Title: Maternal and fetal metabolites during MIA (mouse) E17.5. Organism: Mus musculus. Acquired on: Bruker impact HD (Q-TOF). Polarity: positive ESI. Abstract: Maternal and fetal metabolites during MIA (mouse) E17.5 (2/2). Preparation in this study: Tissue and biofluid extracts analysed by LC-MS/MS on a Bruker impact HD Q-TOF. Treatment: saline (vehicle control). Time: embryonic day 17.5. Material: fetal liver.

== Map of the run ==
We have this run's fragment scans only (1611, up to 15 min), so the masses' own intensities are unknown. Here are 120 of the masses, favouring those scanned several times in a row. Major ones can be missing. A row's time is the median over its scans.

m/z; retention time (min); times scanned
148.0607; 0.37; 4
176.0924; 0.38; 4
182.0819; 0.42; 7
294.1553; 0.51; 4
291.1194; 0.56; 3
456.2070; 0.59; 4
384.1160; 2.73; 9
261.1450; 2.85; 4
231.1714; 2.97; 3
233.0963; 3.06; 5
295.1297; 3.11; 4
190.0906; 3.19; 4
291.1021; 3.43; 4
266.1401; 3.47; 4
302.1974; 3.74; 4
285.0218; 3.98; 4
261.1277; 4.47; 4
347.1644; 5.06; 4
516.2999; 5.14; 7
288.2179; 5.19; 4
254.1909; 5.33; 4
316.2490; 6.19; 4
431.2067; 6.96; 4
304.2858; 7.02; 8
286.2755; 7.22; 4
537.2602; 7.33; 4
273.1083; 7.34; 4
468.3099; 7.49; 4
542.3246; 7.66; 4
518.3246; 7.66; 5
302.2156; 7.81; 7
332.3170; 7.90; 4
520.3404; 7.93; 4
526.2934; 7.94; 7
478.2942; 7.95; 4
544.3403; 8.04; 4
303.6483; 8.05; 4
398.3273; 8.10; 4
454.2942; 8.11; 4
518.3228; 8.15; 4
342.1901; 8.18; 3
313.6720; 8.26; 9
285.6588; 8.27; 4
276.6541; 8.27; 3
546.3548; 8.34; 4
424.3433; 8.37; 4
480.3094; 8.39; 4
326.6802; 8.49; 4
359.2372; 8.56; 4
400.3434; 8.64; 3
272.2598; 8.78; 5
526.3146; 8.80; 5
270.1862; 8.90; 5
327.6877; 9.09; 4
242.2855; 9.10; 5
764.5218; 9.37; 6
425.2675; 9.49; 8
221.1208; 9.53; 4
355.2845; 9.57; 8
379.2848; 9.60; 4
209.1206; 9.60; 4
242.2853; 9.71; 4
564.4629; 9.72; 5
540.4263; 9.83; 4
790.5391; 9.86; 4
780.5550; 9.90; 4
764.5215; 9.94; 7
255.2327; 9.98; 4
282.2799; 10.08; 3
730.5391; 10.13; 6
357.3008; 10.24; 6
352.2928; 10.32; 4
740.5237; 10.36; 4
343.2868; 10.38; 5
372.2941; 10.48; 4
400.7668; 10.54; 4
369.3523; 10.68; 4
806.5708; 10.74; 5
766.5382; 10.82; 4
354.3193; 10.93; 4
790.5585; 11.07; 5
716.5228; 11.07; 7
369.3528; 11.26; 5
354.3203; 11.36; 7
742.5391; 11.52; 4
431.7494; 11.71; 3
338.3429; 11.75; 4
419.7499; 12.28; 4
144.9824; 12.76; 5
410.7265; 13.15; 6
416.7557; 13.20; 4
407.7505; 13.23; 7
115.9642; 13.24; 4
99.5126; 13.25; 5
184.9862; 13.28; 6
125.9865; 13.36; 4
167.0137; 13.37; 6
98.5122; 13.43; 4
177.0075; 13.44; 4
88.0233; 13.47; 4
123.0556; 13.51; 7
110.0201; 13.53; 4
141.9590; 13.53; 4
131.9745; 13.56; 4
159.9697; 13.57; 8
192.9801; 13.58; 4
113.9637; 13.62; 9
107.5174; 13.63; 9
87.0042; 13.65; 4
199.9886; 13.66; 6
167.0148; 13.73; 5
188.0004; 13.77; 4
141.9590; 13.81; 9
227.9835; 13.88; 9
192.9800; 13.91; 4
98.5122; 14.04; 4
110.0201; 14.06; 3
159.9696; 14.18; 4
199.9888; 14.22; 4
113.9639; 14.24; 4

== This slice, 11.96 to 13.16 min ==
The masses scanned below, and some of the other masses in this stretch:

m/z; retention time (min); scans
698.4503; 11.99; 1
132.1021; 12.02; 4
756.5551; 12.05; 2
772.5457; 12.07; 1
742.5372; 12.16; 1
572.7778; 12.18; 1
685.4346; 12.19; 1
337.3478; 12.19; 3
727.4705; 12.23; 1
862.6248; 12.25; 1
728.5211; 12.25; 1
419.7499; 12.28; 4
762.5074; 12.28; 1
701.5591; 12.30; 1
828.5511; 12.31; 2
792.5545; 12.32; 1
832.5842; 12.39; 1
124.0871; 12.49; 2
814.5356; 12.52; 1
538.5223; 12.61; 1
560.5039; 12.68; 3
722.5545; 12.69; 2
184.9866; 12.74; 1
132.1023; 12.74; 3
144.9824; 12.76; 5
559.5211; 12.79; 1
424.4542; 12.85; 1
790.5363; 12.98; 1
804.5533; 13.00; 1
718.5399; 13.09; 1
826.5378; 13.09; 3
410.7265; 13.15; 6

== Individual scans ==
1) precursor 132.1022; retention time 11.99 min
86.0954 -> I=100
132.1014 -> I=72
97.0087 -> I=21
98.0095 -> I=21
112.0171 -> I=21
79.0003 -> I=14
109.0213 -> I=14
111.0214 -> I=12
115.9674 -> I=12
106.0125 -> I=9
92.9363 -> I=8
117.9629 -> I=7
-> Ion C6H14NO2+, likely [M+H]+ of C6H13NO2; structure open.

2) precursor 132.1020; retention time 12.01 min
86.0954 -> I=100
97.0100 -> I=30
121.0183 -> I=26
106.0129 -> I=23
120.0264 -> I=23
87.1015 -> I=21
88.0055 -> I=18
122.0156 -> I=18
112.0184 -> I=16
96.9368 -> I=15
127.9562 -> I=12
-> Losses from the precursor: CH2O2 to 86.0954. Fragments with one fitting formula: 86.0954 C5H12N+. Formula: undetermined. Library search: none.

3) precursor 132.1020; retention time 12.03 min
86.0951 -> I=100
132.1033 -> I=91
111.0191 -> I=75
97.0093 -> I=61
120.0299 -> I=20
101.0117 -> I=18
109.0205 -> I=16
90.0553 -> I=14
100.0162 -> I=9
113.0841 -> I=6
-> Ion C6H14NO2+, likely [M+H]+ of C6H13NO2; structure open.

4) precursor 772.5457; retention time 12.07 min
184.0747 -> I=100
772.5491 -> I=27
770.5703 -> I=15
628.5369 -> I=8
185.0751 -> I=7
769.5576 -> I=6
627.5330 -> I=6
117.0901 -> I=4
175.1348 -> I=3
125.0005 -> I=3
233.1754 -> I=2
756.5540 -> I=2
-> Likely the lipid PC 34:3;O (C42H78NO9P, [M+H]+).
Fragment ions: m/z 117.0901 C6H13O2+; m/z 627.5330 C41H71O4+; m/z 772.5491 C42H79NO9P+ (precursor)

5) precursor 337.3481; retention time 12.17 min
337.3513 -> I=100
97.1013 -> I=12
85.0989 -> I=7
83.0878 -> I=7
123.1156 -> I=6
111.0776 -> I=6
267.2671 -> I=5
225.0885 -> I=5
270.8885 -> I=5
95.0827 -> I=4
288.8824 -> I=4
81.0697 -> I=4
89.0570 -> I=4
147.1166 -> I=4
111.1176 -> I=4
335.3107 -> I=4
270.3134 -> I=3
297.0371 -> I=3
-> Fragments with one fitting formula: 111.1176 C8H15+, 97.1013 C7H13+, 81.0697 C6H9+. Formula: undetermined. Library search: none.

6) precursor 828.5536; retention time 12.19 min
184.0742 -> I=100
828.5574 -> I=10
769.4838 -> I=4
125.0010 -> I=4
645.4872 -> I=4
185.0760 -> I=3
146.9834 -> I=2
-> Ion formula probably C46H80NNaO8P+. Class: Glycerophospholipids.
Fragment ions: m/z 769.4838 C43H71NaO8P+ (C3H9N lost); m/z 828.5574 C46H80NNaO8P+ (precursor)

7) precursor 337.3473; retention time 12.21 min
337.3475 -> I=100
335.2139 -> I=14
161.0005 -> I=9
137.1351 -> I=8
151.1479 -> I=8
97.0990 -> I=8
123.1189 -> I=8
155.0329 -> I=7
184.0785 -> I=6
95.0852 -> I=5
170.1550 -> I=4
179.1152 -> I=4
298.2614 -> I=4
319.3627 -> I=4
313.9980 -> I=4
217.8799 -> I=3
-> Fragments with one fitting formula: 151.1479 C11H19+. Formula: undetermined. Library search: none.

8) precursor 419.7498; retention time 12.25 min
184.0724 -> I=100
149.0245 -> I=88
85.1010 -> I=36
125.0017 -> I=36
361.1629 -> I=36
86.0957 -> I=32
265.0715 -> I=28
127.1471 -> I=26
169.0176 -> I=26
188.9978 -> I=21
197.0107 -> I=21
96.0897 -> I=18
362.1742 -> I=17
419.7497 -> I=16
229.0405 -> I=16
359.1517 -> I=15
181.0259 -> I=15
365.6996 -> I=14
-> Fragments with one fitting formula: 127.1471 C9H19+, 86.0957 C5H12N+, 85.1010 C6H13+. Formula: undetermined. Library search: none.

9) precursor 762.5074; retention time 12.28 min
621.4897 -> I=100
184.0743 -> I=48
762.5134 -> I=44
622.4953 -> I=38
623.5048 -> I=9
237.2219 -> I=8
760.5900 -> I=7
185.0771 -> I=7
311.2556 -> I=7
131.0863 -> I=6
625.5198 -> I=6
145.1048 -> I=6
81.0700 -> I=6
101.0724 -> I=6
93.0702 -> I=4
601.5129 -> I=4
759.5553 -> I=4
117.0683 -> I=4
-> The ion is C43H73NO8P+.
Fragment ions: m/z 81.0700 C6H9+; m/z 93.0702 C7H9+; m/z 131.0863 C10H11+; m/z 237.2219 C16H29O+; m/z 311.2556 C19H35O3+; m/z 621.4897 C41H65O4+ (C2H8NO4P lost); m/z 623.5048 C41H67O4+ (C2H6NO4P lost); m/z 625.5198 C41H69O4+ (C2H4NO4P lost); m/z 762.5134 C43H73NO8P+ (precursor)

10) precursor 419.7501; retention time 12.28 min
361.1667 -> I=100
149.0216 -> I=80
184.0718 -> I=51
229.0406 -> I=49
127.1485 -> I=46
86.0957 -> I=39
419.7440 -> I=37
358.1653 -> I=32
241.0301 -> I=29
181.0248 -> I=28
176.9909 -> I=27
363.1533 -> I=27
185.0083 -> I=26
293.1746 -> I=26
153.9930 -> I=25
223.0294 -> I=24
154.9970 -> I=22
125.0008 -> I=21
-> Fragments with one fitting formula: 127.1485 C9H19+, 86.0957 C5H12N+. Formula: undetermined. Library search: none.

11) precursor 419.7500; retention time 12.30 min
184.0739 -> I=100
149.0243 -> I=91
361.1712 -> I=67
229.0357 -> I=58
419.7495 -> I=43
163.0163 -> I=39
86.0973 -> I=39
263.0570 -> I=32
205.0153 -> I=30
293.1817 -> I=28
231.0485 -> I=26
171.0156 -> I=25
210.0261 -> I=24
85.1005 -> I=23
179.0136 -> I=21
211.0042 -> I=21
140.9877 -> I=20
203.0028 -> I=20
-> Fragments with one fitting formula: 86.0973 C5H12N+, 85.1005 C6H13+. Formula: undetermined. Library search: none.

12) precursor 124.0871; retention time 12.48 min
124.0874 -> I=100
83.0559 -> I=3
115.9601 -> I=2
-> Ion formula probably C6H10N3+. This scan alone may not settle the call.

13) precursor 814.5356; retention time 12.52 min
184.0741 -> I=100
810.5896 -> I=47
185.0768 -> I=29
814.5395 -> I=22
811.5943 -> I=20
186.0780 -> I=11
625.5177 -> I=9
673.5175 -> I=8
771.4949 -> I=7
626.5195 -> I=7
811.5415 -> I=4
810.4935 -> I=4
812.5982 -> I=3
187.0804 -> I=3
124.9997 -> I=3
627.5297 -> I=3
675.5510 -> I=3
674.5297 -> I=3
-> Formula only (level 4): ion C47H77NO8P+; adduct uncertain.
Fragment ions: m/z 771.4949 C45H72O8P+ (C2H5N lost); m/z 814.5395 C47H77NO8P+ (precursor)

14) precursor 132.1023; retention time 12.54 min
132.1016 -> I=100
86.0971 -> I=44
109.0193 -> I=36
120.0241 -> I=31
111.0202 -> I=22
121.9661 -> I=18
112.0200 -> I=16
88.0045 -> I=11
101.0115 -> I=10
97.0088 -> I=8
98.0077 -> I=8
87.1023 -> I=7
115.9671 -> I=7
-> Tentatively Leucine, CC(C)CC(N)C(=O)O or a related isomer (C6H13NO2, [M+H]+). Much of the strong signal is not assigned to this ion.

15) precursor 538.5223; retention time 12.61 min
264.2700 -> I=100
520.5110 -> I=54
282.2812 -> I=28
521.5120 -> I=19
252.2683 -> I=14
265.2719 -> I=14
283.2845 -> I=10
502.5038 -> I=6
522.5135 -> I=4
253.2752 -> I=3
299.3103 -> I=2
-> Level 3: Cer 18:1;O2/16:0 | C34H67NO3 | [M+H]+.
Fragment ions: m/z 252.2683 C17H34N+; m/z 264.2700 C18H34N+; m/z 282.2812 C18H36NO+; m/z 520.5110 C34H66NO2+ (H2O lost)

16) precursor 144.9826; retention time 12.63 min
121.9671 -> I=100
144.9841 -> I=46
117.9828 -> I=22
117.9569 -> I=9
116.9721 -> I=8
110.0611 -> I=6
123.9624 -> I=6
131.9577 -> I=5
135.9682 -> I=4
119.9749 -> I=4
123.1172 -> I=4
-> Likely inorganic or metal-containing ion.

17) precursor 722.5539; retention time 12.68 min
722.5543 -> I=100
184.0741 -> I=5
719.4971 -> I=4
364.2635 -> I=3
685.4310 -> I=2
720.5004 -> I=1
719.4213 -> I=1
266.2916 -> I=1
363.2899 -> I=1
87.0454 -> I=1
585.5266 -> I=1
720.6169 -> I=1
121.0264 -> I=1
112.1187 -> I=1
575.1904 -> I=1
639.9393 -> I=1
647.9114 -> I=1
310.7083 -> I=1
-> Formula: undetermined. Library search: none.

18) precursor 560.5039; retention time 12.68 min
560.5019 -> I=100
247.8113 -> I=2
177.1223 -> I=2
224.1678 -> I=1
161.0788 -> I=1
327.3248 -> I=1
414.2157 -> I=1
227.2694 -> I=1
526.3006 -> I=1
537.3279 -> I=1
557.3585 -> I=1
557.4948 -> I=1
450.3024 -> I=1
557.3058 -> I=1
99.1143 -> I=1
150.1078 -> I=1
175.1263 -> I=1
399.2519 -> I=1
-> Comes out with scan 15, and together they fit one molecule, C34H67NO3, as [M+H]+ there and [M+Na]+ here. Going by this scan only: The ion is C36H66NO3+. This scan alone may not settle the call.

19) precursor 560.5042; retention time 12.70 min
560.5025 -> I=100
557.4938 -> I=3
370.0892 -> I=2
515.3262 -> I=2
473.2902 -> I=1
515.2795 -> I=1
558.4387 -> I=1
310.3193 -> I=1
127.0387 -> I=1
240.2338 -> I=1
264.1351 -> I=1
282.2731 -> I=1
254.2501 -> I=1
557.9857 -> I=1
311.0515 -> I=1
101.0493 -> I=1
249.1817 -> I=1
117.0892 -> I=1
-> Appears at about the same time as scan 15, and the two masses fit one molecule, C34H67NO3, as [M+H]+ there and [M+Na]+ here. From this scan alone: Ion formula probably C36H66NO3+. This scan alone may not settle the call.

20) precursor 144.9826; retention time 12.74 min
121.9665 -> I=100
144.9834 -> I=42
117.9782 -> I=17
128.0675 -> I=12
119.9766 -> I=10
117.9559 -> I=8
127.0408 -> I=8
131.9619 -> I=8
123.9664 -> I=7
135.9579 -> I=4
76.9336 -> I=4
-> Likely inorganic or metal-containing ion.

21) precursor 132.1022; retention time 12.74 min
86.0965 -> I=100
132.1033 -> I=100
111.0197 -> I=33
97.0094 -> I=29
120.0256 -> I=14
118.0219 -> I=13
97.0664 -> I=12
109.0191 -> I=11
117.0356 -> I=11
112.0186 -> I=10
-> The ion is C6H14NO2+. This scan alone may not settle the call.

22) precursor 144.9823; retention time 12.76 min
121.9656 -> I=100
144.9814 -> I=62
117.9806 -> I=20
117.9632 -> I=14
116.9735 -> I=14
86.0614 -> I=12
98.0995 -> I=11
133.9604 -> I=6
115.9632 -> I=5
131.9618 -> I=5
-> Likely inorganic or metal-containing ion.

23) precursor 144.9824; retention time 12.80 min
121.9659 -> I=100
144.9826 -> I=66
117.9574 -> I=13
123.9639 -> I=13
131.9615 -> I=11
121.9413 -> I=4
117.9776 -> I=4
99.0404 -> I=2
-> Likely inorganic or metal-containing ion.

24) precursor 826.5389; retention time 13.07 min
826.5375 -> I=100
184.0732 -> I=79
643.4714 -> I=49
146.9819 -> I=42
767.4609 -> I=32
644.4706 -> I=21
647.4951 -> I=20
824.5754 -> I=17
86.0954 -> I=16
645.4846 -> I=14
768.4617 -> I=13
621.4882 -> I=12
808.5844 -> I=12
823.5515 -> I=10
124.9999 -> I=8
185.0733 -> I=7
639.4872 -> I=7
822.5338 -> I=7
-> Ion formula probably C48H77NO8P+. This scan alone may not settle the call.
Fragment ions: m/z 86.0954 C5H12N+; m/z 124.9999 C2H6O4P+; m/z 184.0732 C5H15NO4P+; m/z 644.4706 C42H62NO4+ (C6H15O4P lost); m/z 767.4609 C45H68O8P+ (C3H9N lost); m/z 826.5375 C48H77NO8P+ (precursor)

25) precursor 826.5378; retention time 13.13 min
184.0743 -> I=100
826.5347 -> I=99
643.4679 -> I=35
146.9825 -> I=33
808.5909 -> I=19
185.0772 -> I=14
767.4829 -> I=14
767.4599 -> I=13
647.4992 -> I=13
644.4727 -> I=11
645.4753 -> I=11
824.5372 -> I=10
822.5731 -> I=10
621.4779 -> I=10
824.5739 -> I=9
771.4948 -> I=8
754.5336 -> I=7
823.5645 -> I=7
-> Ion formula probably C48H77NO8P+. Class: Glycerophospholipids.
Fragment ions: m/z 767.4599 C45H68O8P+ (C3H9N lost); m/z 771.4948 C45H72O8P+ (C3H5N lost); m/z 826.5347 C48H77NO8P+ (precursor)

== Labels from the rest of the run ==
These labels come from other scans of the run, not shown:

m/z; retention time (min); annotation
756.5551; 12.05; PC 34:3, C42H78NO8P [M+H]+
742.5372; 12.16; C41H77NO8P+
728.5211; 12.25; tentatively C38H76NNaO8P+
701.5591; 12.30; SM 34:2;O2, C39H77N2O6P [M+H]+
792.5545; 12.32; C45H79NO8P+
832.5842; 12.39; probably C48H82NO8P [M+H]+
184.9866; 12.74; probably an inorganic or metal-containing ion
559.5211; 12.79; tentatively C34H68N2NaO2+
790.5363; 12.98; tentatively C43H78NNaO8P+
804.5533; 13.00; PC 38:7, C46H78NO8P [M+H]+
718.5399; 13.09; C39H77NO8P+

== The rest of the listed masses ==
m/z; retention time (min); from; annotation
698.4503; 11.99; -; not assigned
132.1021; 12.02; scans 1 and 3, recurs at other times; probably C6H13NO2 [M+H]+ (perhaps background, or a peak's tail)
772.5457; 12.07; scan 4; likely PC 34:3;O, C42H78NO9P [M+H]+
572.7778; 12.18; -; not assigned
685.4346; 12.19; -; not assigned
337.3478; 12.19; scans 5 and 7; not assigned
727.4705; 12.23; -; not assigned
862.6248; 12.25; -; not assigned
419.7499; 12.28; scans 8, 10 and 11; not assigned
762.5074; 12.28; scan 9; C43H73NO8P+
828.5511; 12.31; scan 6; tentatively C46H80NNaO8P+
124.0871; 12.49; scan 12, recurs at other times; tentatively C6H10N3+ (perhaps background, or a peak's tail)
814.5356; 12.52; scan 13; C47H77NO8P+
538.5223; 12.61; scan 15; Cer 18:1;O2/16:0, C34H67NO3 [M+H]+
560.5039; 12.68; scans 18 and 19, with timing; probably C36H66NO3+, though it may just be [M+Na]+ of the molecule that gives 538.5223 (Cer 18:1;O2/16:0)
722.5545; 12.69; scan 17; not assigned
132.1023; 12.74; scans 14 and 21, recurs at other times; tentatively Leucine or an isomer, C6H13NO2 [M+H]+ (the spectrum may be mixed) (perhaps background, or a peak's tail)
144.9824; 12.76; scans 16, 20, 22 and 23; probably an inorganic or metal-containing ion
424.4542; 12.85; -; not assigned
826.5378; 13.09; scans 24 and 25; tentatively C48H77NO8P+
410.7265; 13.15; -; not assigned